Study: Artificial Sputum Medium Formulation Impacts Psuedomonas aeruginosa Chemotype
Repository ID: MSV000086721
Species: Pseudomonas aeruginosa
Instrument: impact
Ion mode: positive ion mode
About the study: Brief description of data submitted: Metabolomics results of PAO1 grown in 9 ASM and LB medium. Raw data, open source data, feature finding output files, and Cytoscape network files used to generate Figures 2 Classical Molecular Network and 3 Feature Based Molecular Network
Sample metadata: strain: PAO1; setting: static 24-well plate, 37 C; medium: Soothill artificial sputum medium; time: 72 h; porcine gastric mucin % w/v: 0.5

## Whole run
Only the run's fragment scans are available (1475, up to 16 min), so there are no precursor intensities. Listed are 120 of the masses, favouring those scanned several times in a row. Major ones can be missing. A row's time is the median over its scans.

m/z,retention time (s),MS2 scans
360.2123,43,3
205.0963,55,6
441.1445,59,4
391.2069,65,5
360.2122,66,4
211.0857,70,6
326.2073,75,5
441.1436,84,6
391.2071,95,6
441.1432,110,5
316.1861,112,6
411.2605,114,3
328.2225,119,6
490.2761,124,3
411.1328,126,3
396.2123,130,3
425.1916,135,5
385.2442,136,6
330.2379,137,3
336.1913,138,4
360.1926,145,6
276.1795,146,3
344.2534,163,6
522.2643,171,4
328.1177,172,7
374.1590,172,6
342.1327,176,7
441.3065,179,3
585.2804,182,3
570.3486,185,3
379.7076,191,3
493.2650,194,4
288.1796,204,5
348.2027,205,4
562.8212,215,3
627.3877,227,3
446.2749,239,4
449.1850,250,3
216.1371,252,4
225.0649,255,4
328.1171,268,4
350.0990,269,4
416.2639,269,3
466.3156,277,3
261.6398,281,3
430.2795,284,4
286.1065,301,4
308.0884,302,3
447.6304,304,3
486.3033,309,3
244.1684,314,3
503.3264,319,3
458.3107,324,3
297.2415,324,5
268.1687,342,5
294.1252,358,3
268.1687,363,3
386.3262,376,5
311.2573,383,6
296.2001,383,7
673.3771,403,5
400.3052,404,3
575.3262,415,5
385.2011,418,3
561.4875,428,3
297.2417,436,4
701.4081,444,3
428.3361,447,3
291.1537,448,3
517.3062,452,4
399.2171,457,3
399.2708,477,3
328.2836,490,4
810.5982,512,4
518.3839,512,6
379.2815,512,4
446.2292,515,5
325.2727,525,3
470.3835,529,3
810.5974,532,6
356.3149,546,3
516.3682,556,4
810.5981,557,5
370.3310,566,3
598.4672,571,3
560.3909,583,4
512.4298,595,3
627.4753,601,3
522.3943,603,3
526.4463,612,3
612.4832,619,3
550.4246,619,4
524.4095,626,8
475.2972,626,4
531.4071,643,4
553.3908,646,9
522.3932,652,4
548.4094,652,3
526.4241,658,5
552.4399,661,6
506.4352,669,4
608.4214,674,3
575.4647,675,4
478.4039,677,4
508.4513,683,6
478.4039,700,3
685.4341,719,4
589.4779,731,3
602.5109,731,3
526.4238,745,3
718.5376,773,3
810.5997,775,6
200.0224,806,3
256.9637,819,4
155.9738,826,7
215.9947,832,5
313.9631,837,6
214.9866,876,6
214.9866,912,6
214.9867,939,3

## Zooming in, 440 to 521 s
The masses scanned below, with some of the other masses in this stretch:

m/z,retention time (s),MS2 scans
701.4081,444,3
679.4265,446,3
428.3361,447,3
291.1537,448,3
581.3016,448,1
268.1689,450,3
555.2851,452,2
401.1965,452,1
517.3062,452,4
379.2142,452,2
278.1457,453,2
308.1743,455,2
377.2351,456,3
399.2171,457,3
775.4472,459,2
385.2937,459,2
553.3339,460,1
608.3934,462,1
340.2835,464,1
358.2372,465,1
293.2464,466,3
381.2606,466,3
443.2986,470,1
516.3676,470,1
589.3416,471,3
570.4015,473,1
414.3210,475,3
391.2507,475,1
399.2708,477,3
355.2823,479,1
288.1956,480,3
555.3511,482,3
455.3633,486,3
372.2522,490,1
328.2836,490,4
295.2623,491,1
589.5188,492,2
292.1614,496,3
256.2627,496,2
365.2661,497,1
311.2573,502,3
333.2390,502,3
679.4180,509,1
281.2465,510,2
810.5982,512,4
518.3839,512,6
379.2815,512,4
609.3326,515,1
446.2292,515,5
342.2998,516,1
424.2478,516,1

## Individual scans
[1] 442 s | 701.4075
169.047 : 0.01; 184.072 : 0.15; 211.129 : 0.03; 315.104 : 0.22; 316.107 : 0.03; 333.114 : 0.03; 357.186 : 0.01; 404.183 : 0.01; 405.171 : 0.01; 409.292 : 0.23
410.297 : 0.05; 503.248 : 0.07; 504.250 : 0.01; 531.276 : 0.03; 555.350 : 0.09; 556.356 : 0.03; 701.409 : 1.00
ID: Mass differences fit C6H10O4 to 555.350. Ranked ion formulas (unconfirmed): C41H54FN4O5+ 0.26.

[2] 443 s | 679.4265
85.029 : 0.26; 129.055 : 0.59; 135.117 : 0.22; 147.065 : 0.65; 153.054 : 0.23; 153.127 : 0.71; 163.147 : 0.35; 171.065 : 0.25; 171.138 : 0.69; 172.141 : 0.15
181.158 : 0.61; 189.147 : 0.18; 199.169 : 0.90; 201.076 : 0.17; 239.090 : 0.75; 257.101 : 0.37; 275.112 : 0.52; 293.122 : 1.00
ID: [M+H]+ of C34H62O13; a weak lead is CCCCCCCCCC(CC(=O)OC(CCCCCCC)CC(=O)O)OC1OC(C)C(O)C(O)C1OC1OC(C)C(O)C(O)C1O or something close to it. Likely class: Fatty Acyls.
Fragment ions: 293.122 C12H21O8+; 275.112 C12H19O7+; 257.101 C12H17O6+; 239.090 C12H15O5+; 201.076 C9H13O5+; 199.169 C12H23O2+; 189.147 C10H21O3+; 181.158 C12H21O+; 171.138 C10H19O2+; 171.065 C8H11O4+; 163.147 C12H19+; 153.127 C10H17O+; 153.054 C8H9O3+; 147.065 C6H11O4+; 135.117 C10H15+; 129.055 C6H9O3+; 85.029 C4H5O2+
Ranked candidates for C34H62O13 [M+H]+: CCCCCCCCCC(CC(=O)OC(CCCCCCC)CC(=O)O)OC1OC(C)C(O)C(O)C1OC1OC(C)C(O)C(O)C1O: 18%; CCCCCCCCCC(CC(=O)O)OC(=O)CC(CCCCCCC)OC1OC(C)C(O)C(O)C1OC1OC(C)C(O)C(O)C1O: 14%; something else: 68%

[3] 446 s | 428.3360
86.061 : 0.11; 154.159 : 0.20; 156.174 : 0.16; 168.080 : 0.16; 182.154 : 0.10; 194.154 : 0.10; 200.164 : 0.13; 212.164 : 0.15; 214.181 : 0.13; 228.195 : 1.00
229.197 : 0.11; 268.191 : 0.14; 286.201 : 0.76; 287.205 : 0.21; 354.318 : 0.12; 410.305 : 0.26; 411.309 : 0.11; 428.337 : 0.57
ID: Ranked ion formulas (unconfirmed): C24H46NO5+ 0.89. Under C24H46NO5+: peaks explained: 286.201 C15H28NO4+, 268.191 C15H26NO3+, 228.195 C13H26NO2+, 214.181 C12H24NO2+, 212.164 C12H22NO2+, 200.164 C11H22NO2+, 194.154 C12H20NO+, 182.154 C11H20NO+, 168.080 C12H10N+, 156.174 C10H22N+, 154.159 C10H20N+.

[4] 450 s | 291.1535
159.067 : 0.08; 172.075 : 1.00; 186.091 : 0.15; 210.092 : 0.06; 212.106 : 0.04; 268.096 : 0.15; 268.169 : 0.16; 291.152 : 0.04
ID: Likely calcium adduct ion: CaC12H29NO2S+.

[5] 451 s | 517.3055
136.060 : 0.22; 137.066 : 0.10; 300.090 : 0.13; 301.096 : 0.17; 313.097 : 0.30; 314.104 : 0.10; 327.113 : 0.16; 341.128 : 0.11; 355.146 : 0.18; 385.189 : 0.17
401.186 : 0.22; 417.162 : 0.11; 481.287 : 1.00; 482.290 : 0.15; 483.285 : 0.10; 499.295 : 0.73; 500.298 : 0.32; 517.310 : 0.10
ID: Mass differences fit H2O to 499.295, 2 H2O to 481.287.

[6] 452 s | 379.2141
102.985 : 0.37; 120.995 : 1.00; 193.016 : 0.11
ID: C18H35O6S+; most likely C18H34O6S as [M+H]+. No structure assigned. Likely class: Carboxylic acids and derivatives.
Fragment ions: 193.016 C6H9O5S+ (loss of C12H26O); 120.995 C3H5O3S+; 102.985 C3H3O2S+
Ranked candidates for C18H34O6S [M+H]+: CCCCCCCCCCCCOC(=O)CCS(=O)(=O)CCC(=O)O (in silico): 22%; something else: 78%

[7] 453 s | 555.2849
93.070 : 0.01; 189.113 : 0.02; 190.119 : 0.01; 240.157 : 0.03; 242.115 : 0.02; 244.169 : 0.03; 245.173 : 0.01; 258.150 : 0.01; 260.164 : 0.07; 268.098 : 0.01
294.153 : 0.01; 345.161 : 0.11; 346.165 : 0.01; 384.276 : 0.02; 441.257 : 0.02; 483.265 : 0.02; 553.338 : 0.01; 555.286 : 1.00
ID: Small ions: 93.070 C7H9+.

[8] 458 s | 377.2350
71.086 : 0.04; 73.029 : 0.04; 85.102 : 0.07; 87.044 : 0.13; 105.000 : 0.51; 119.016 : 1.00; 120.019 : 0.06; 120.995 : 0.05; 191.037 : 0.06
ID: C19H37O5S+; most likely C19H36O5S as [M+H]+. No structure assigned. Likely class: Carboxylic acids and derivatives.
Fragment ions: 191.037 C7H11O4S+ (loss of C12H26O); 120.995 C3H5O3S+; 119.016 C4H7O2S+; 105.000 C3H5O2S+; 87.044 C4H7O2+; 85.102 C6H13+; 73.029 C3H5O2+; 71.086 C5H11+

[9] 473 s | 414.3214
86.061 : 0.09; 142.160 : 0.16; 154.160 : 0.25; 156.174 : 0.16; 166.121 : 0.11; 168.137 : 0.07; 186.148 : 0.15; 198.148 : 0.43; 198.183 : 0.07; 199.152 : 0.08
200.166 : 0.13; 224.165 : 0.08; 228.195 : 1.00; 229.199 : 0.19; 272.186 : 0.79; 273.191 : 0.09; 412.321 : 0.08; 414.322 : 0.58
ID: Ranked ion formulas (unconfirmed): C23H44NO5+ 0.58. Under C23H44NO5+: assigned product ions: 272.186 C14H26NO4+, 228.195 C13H26NO2+, 224.165 C13H22NO2+, 198.148 C11H20NO2+, 186.148 C10H20NO2+, 168.137 C10H18NO+, 166.121 C10H16NO+, 156.174 C10H22N+, 86.061 C4H8NO+.

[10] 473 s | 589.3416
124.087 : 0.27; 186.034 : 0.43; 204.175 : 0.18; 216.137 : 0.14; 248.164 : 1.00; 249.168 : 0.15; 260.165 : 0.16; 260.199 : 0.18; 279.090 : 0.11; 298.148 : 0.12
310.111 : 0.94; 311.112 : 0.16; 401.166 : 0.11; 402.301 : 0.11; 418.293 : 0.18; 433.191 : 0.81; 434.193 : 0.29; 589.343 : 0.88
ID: C31H49N4O5S+; most likely C31H48N4O5S as [M+H]+. No structure assigned.
Fragment ions: 589.343 precursor; 433.191 C21H29N4O4S+ (loss of C10H20O); 418.293 C25H40NO4+ (loss of C6H9N3OS); 401.166 C22H27NO4S+•; 310.111 C15H20NO4S+; 298.148 C15H24NO3S+; 260.199 C17H26NO+; 260.165 C16H22NO2+; 248.164 C15H22NO2+; 204.175 C14H22N+; 124.087 C6H10N3+

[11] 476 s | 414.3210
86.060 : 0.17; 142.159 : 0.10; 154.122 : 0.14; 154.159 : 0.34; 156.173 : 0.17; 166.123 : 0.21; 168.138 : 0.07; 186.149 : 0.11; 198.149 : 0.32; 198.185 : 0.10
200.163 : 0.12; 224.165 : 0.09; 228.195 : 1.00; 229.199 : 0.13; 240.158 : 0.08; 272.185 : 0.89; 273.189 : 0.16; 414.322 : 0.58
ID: Ranked ion formulas (unconfirmed): C23H44NO5+ 0.58. If right, neutral C23H43NO5, [M+H]+. Under C23H44NO5+: peaks explained: 272.185 C14H26NO4+, 240.158 C13H22NO3+, 228.195 C13H26NO2+, 200.163 C11H22NO2+, 198.185 C12H24NO+, 198.149 C11H20NO2+, 186.149 C10H20NO2+, 168.138 C10H18NO+, 166.123 C10H16NO+, 154.159 C10H20N+, 154.122 C9H16NO+, 142.159 C9H20N+, 86.060 C4H8NO+.

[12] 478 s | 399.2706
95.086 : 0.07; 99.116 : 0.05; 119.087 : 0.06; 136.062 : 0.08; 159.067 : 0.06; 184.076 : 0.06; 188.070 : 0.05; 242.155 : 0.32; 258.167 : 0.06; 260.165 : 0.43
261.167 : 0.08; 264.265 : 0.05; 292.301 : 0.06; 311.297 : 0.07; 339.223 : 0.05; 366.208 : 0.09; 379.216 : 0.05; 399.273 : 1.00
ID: Small ions: 99.116 C7H15+, 95.086 C7H11+.

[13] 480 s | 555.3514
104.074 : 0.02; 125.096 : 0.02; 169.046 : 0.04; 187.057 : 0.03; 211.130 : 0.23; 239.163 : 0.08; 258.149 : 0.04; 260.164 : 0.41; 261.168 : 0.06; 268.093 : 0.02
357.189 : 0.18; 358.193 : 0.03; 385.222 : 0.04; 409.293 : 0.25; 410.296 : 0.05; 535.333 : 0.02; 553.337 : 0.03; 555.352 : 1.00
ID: The ion is C28H52NaO9+. Likely class: Fatty Acyls.
Fragment ions: 555.352 precursor; 385.222 C20H33O7+; 211.130 C10H20NaO3+; 187.057 C6H12NaO5+; 169.046 C6H10NaO4+; 125.096 C8H13O+

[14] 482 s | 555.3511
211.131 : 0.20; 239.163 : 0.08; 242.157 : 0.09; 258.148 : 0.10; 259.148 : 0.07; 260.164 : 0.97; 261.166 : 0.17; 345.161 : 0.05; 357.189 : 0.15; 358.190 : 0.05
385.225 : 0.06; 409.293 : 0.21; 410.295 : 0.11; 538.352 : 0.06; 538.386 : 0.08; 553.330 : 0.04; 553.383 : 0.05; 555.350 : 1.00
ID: The ion is C28H52NaO9+.

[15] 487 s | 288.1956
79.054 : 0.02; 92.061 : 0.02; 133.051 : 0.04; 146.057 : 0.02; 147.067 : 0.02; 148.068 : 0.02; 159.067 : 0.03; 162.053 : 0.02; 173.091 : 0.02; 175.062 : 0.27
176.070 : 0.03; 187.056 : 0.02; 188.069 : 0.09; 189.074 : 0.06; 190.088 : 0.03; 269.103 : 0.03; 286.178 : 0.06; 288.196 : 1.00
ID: The ion is C18H26NO2+. Likely class: Quinolines and derivatives. This scan alone may not settle the call.
Fragment ions: 288.196 precursor; 176.070 C10H10NO2+ (loss of C8H16); 175.062 C10H9NO2+•; 133.051 C8H7NO+•; 79.054 C6H7+

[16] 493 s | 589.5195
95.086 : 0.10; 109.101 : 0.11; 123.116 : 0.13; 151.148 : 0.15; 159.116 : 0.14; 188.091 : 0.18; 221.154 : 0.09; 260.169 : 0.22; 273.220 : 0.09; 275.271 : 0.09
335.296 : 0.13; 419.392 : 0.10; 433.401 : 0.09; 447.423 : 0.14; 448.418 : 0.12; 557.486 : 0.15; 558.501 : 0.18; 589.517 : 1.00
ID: Ion formula probably C38H69O4+. This scan alone may not settle the call.

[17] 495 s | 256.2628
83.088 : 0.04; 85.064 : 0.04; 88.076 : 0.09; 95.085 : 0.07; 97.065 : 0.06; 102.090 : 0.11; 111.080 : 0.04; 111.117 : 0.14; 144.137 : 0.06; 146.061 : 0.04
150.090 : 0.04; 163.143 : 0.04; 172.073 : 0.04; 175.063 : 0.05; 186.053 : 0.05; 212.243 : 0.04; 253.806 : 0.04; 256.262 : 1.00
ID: C16H34NO+; most likely C16H33NO as [M+H]+. No structure assigned.
Fragment ions: 144.137 C8H18NO+ (loss of C8H16); 111.117 C8H15+ (loss of C8H19NO); 111.080 C7H11O+; 102.090 C5H12NO+ (loss of C11H22); 97.065 C6H9O+; 95.085 C7H11+; 88.076 C4H10NO+ (loss of C12H24); 85.064 C5H9O+ (loss of C11H25N)
Ranked candidates for C16H33NO [M+H]+: Palmitamide, CCCCCCCCCCCCCCCC(N)=O: 7%; N,N-dimethyltetradecanamide, CCCCCCCCCCCCCC(=O)N(C)C: 3%; something else: 90%

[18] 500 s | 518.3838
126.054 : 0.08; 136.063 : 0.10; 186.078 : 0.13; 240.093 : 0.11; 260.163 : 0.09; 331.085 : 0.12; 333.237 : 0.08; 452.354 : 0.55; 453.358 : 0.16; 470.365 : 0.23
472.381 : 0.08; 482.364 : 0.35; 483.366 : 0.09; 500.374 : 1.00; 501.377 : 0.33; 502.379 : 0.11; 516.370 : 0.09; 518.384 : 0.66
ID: Mass differences fit H2O to 500.374, 2 H2O to 482.364.

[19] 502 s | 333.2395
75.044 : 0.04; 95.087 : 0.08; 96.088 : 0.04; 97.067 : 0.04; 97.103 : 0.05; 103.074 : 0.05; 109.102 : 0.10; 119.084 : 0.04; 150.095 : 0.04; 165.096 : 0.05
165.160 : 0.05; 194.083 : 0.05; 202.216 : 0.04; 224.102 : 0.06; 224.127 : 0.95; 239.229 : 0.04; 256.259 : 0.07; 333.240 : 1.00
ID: The ion is C19H34NaO3+. This ion alone may not settle the call.

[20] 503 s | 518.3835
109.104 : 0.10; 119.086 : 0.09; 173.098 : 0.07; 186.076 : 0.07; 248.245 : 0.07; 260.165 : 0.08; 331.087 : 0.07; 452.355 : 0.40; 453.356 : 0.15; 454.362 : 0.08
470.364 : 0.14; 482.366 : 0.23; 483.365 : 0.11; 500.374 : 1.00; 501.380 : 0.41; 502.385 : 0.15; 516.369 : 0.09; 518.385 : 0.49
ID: Mass differences fit H2O to 500.374. Small ions: 119.086 C9H11+.

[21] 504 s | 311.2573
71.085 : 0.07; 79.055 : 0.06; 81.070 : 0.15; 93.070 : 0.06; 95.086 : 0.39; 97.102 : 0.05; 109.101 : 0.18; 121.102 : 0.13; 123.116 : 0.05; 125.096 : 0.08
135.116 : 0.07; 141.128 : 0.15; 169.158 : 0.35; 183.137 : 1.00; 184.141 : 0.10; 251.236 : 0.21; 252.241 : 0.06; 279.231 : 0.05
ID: C19H35O3+; most likely C19H34O3 as [M+H]+. No structure assigned.
Fragment ions: 279.231 C18H31O2+ (loss of CH4O); 251.236 C17H31O+ (loss of C2H4O2); 183.137 C11H19O2+ (loss of C8H16O); 169.158 C11H21O+ (loss of C8H14O2); 141.128 C9H17O+ (loss of C10H18O2); 135.116 C10H15+ (loss of C9H20O3); 125.096 C8H13O+ (loss of C11H22O2); 123.116 C9H15+ (loss of C10H20O3); 121.102 C9H13+ (loss of C10H22O3); 109.101 C8H13+; 97.102 C7H13+; 95.086 C7H11+; 93.070 C7H9+; 81.070 C6H9+; 71.085 C5H11+

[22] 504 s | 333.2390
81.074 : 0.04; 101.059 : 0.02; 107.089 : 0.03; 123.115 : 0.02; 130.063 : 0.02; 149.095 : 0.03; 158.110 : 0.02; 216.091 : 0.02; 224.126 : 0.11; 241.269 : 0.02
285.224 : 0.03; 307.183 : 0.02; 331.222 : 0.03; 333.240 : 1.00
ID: Comes out with scan 21, and together they fit one molecule, C19H34O3, as [M+H]+ there and [M+Na]+ here. That would make the ion C19H34NaO3+.

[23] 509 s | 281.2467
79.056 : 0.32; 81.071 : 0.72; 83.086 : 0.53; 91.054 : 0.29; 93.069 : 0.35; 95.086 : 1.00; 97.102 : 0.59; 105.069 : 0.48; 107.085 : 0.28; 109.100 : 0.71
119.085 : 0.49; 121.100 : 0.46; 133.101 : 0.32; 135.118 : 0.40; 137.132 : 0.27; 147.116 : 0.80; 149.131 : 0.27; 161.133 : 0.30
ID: A weak lead: FA 18:1;O, C18H34O3, [M+H-H2O]+.
Fragment ions: 147.116 C11H15+; 137.132 C10H17+ (loss of C8H16O2); 135.118 C10H15+ (loss of C8H18O2); 133.101 C10H13+; 121.100 C9H13+ (loss of C9H20O2); 119.085 C9H11+; 109.100 C8H13+ (loss of C10H20O2); 107.085 C8H11+ (loss of C10H22O2); 105.069 C8H9+; 97.102 C7H13+ (loss of C11H20O2); 95.086 C7H11+ (loss of C11H22O2); 93.069 C7H9+ (loss of C11H24O2); 91.054 C7H7+; 83.086 C6H11+ (loss of C12H22O2); 81.071 C6H9+

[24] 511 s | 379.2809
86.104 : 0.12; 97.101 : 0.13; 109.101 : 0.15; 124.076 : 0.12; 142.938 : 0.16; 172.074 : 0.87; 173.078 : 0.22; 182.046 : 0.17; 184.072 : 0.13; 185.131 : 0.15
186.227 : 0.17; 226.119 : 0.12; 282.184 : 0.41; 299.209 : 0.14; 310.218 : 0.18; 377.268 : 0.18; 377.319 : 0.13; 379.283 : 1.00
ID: The ion is C21H40NaO4+. This ion alone may not settle the call.

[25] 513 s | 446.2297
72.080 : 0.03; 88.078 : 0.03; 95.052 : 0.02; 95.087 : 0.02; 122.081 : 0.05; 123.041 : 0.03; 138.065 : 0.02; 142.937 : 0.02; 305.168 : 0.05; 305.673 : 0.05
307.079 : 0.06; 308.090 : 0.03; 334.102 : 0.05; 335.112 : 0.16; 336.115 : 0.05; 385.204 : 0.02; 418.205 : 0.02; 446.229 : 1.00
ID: Small ions: 138.065 C6H8N3O+, 122.081 C4H12NO3+, 72.080 C4H10N+.

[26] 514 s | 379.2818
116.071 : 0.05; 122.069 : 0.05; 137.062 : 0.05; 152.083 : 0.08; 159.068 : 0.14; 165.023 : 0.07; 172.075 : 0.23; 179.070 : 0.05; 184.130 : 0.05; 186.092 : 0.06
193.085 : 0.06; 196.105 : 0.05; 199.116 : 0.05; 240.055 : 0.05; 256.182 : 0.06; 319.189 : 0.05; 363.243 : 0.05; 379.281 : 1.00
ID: Ion formula probably C21H40NaO4+. This ion alone may not settle the call.

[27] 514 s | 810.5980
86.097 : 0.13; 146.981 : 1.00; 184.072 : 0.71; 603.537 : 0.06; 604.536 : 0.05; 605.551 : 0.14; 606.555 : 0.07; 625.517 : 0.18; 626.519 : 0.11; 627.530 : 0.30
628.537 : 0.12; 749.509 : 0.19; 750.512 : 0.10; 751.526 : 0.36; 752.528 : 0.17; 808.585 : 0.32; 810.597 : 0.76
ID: The ion is C46H85NO8P+. Likely class: Glycerophospholipids. This scan alone may not settle the call.
Fragment ions: 810.597 precursor; 751.526 C43H76O8P+ (loss of C3H9N); 628.537 C37H75NO4P+ (loss of C9H10O4); 627.530 C41H71O4+ (loss of C5H14NO4P); 606.555 C35H77NO4P+; 605.551 C39H73O4+; 603.537 C39H71O4+; 184.072 C5H15NO4P+; 86.097 C5H12N+

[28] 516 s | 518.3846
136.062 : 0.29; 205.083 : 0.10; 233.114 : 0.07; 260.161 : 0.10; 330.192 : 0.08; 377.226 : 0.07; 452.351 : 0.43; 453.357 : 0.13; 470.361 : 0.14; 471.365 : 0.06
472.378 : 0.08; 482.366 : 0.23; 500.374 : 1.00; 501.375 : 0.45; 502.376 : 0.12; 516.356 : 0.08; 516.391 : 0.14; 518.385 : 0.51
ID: Ion formula probably C31H52NO5+. This scan alone may not settle the call.
Fragment ions: 518.385 precursor; 500.374 C31H50NO4+ (loss of H2O); 472.378 C30H50NO3+ (loss of CH2O2); 470.361 C30H48NO3+ (loss of CH4O2); 452.351 C30H46NO2+

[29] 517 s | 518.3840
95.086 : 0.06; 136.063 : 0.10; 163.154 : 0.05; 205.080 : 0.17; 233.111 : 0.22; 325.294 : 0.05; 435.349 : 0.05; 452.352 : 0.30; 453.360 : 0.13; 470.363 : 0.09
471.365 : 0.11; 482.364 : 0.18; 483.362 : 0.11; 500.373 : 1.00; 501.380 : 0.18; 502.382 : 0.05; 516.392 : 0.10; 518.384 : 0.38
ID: The ion is C31H52NO5+. This scan alone may not settle the call.
Fragment ions: 518.384 precursor; 501.380 C31H51NO4+•; 500.373 C31H50NO4+ (loss of H2O); 482.364 C31H48NO3+ (loss of 2 H2O); 470.363 C30H48NO3+ (loss of CH4O2); 453.360 C30H47NO2+•; 452.352 C30H46NO2+

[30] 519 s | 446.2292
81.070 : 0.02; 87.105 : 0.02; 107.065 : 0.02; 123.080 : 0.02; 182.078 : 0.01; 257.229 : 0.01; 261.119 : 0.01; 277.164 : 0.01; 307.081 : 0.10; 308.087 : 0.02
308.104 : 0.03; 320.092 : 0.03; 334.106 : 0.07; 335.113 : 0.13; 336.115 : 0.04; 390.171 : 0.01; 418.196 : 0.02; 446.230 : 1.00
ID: Small ions: 81.070 C6H9+.

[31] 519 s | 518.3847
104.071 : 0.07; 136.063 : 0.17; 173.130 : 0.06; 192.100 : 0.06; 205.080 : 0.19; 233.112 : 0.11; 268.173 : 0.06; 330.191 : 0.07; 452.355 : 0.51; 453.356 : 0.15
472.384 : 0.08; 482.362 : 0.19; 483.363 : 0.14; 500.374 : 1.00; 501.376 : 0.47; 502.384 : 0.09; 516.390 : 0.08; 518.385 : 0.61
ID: The ion is C31H52NO5+. This scan alone may not settle the call.

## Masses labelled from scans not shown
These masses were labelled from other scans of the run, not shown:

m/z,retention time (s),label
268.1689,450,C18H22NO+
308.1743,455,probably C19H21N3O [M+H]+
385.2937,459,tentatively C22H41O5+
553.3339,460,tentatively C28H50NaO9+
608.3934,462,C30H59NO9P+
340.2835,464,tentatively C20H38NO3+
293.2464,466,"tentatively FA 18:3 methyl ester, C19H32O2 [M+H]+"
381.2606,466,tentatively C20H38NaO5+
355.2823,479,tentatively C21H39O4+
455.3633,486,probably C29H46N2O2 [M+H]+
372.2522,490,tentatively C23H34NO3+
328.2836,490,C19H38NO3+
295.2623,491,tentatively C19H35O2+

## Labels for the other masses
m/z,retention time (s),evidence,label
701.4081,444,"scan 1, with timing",probably [M+Na]+ of the molecule that gives 679.4265 (C34H62O13)
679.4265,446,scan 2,"tentatively CCCCCCCCCC(CC(=O)OC(CCCCCCC)CC(=O)O)OC1OC(C)C(O)C(O)C1OC1OC(C)C(O)C(O)C1O or an isomer, C34H62O13 [M+H]+"
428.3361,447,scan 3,not assigned
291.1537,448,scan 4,probably a calcium adduct ion
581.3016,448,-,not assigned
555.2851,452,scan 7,not assigned
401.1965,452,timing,probably [M+Na]+ of the molecule that gives 379.2142 (C18H34O6S)
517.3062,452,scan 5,not assigned
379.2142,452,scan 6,probably C18H34O6S [M+H]+
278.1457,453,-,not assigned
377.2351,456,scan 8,probably C19H36O5S [M+H]+
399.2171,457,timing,probably [M+Na]+ of the molecule that gives 377.2351 (C19H36O5S)
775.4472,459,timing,probably [2M+Na]+ of the molecule that gives 377.2351 (C19H36O5S)
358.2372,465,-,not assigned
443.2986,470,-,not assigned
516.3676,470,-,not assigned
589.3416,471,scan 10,probably C31H48N4O5S [M+H]+
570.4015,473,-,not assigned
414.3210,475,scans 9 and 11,not assigned
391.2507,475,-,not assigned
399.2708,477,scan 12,not assigned
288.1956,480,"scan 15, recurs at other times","probably C18H26NO2+ (perhaps background, or a peak's tail)"
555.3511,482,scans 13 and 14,C28H52NaO9+
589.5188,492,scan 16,tentatively C38H69O4+
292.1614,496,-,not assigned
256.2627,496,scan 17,probably C16H33NO [M+H]+
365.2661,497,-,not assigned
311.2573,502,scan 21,probably C19H34O3 [M+H]+
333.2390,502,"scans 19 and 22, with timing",probably [M+Na]+ of the molecule that gives 311.2573 (C19H34O3)
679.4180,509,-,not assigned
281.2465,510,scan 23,"tentatively FA 18:1;O, C18H34O3 [M+H-H2O]+"
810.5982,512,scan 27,probably C46H85NO8P+
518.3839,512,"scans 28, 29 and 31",tentatively C31H52NO5+
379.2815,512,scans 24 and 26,probably C21H40NaO4+
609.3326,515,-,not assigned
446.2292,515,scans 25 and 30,not assigned
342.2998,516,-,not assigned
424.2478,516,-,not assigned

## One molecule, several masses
- At 446 s, 2 masses probably come from one molecule, tentatively CCCCCCCCCC(CC(=O)OC(CCCCCCC)CC(=O)O)OC1OC(C)C(O)C(O)C1OC1OC(C)C(O)C(O)C1O or an isomer (C34H62O13): 679.4265 [M+H]+ and 701.4081 [M+Na]+.
- At 452 s, 2 masses probably come from one molecule, C18H34O6S: 379.2142 [M+H]+ and 401.1965 [M+Na]+.
- At 456 s, 3 masses probably come from one molecule, C19H36O5S: 377.2351 [M+H]+, 399.2171 [M+Na]+ and 775.4472 [2M+Na]+.
- At 502 s, 2 masses probably come from one molecule, C19H34O3: 311.2573 [M+H]+ and 333.2390 [M+Na]+.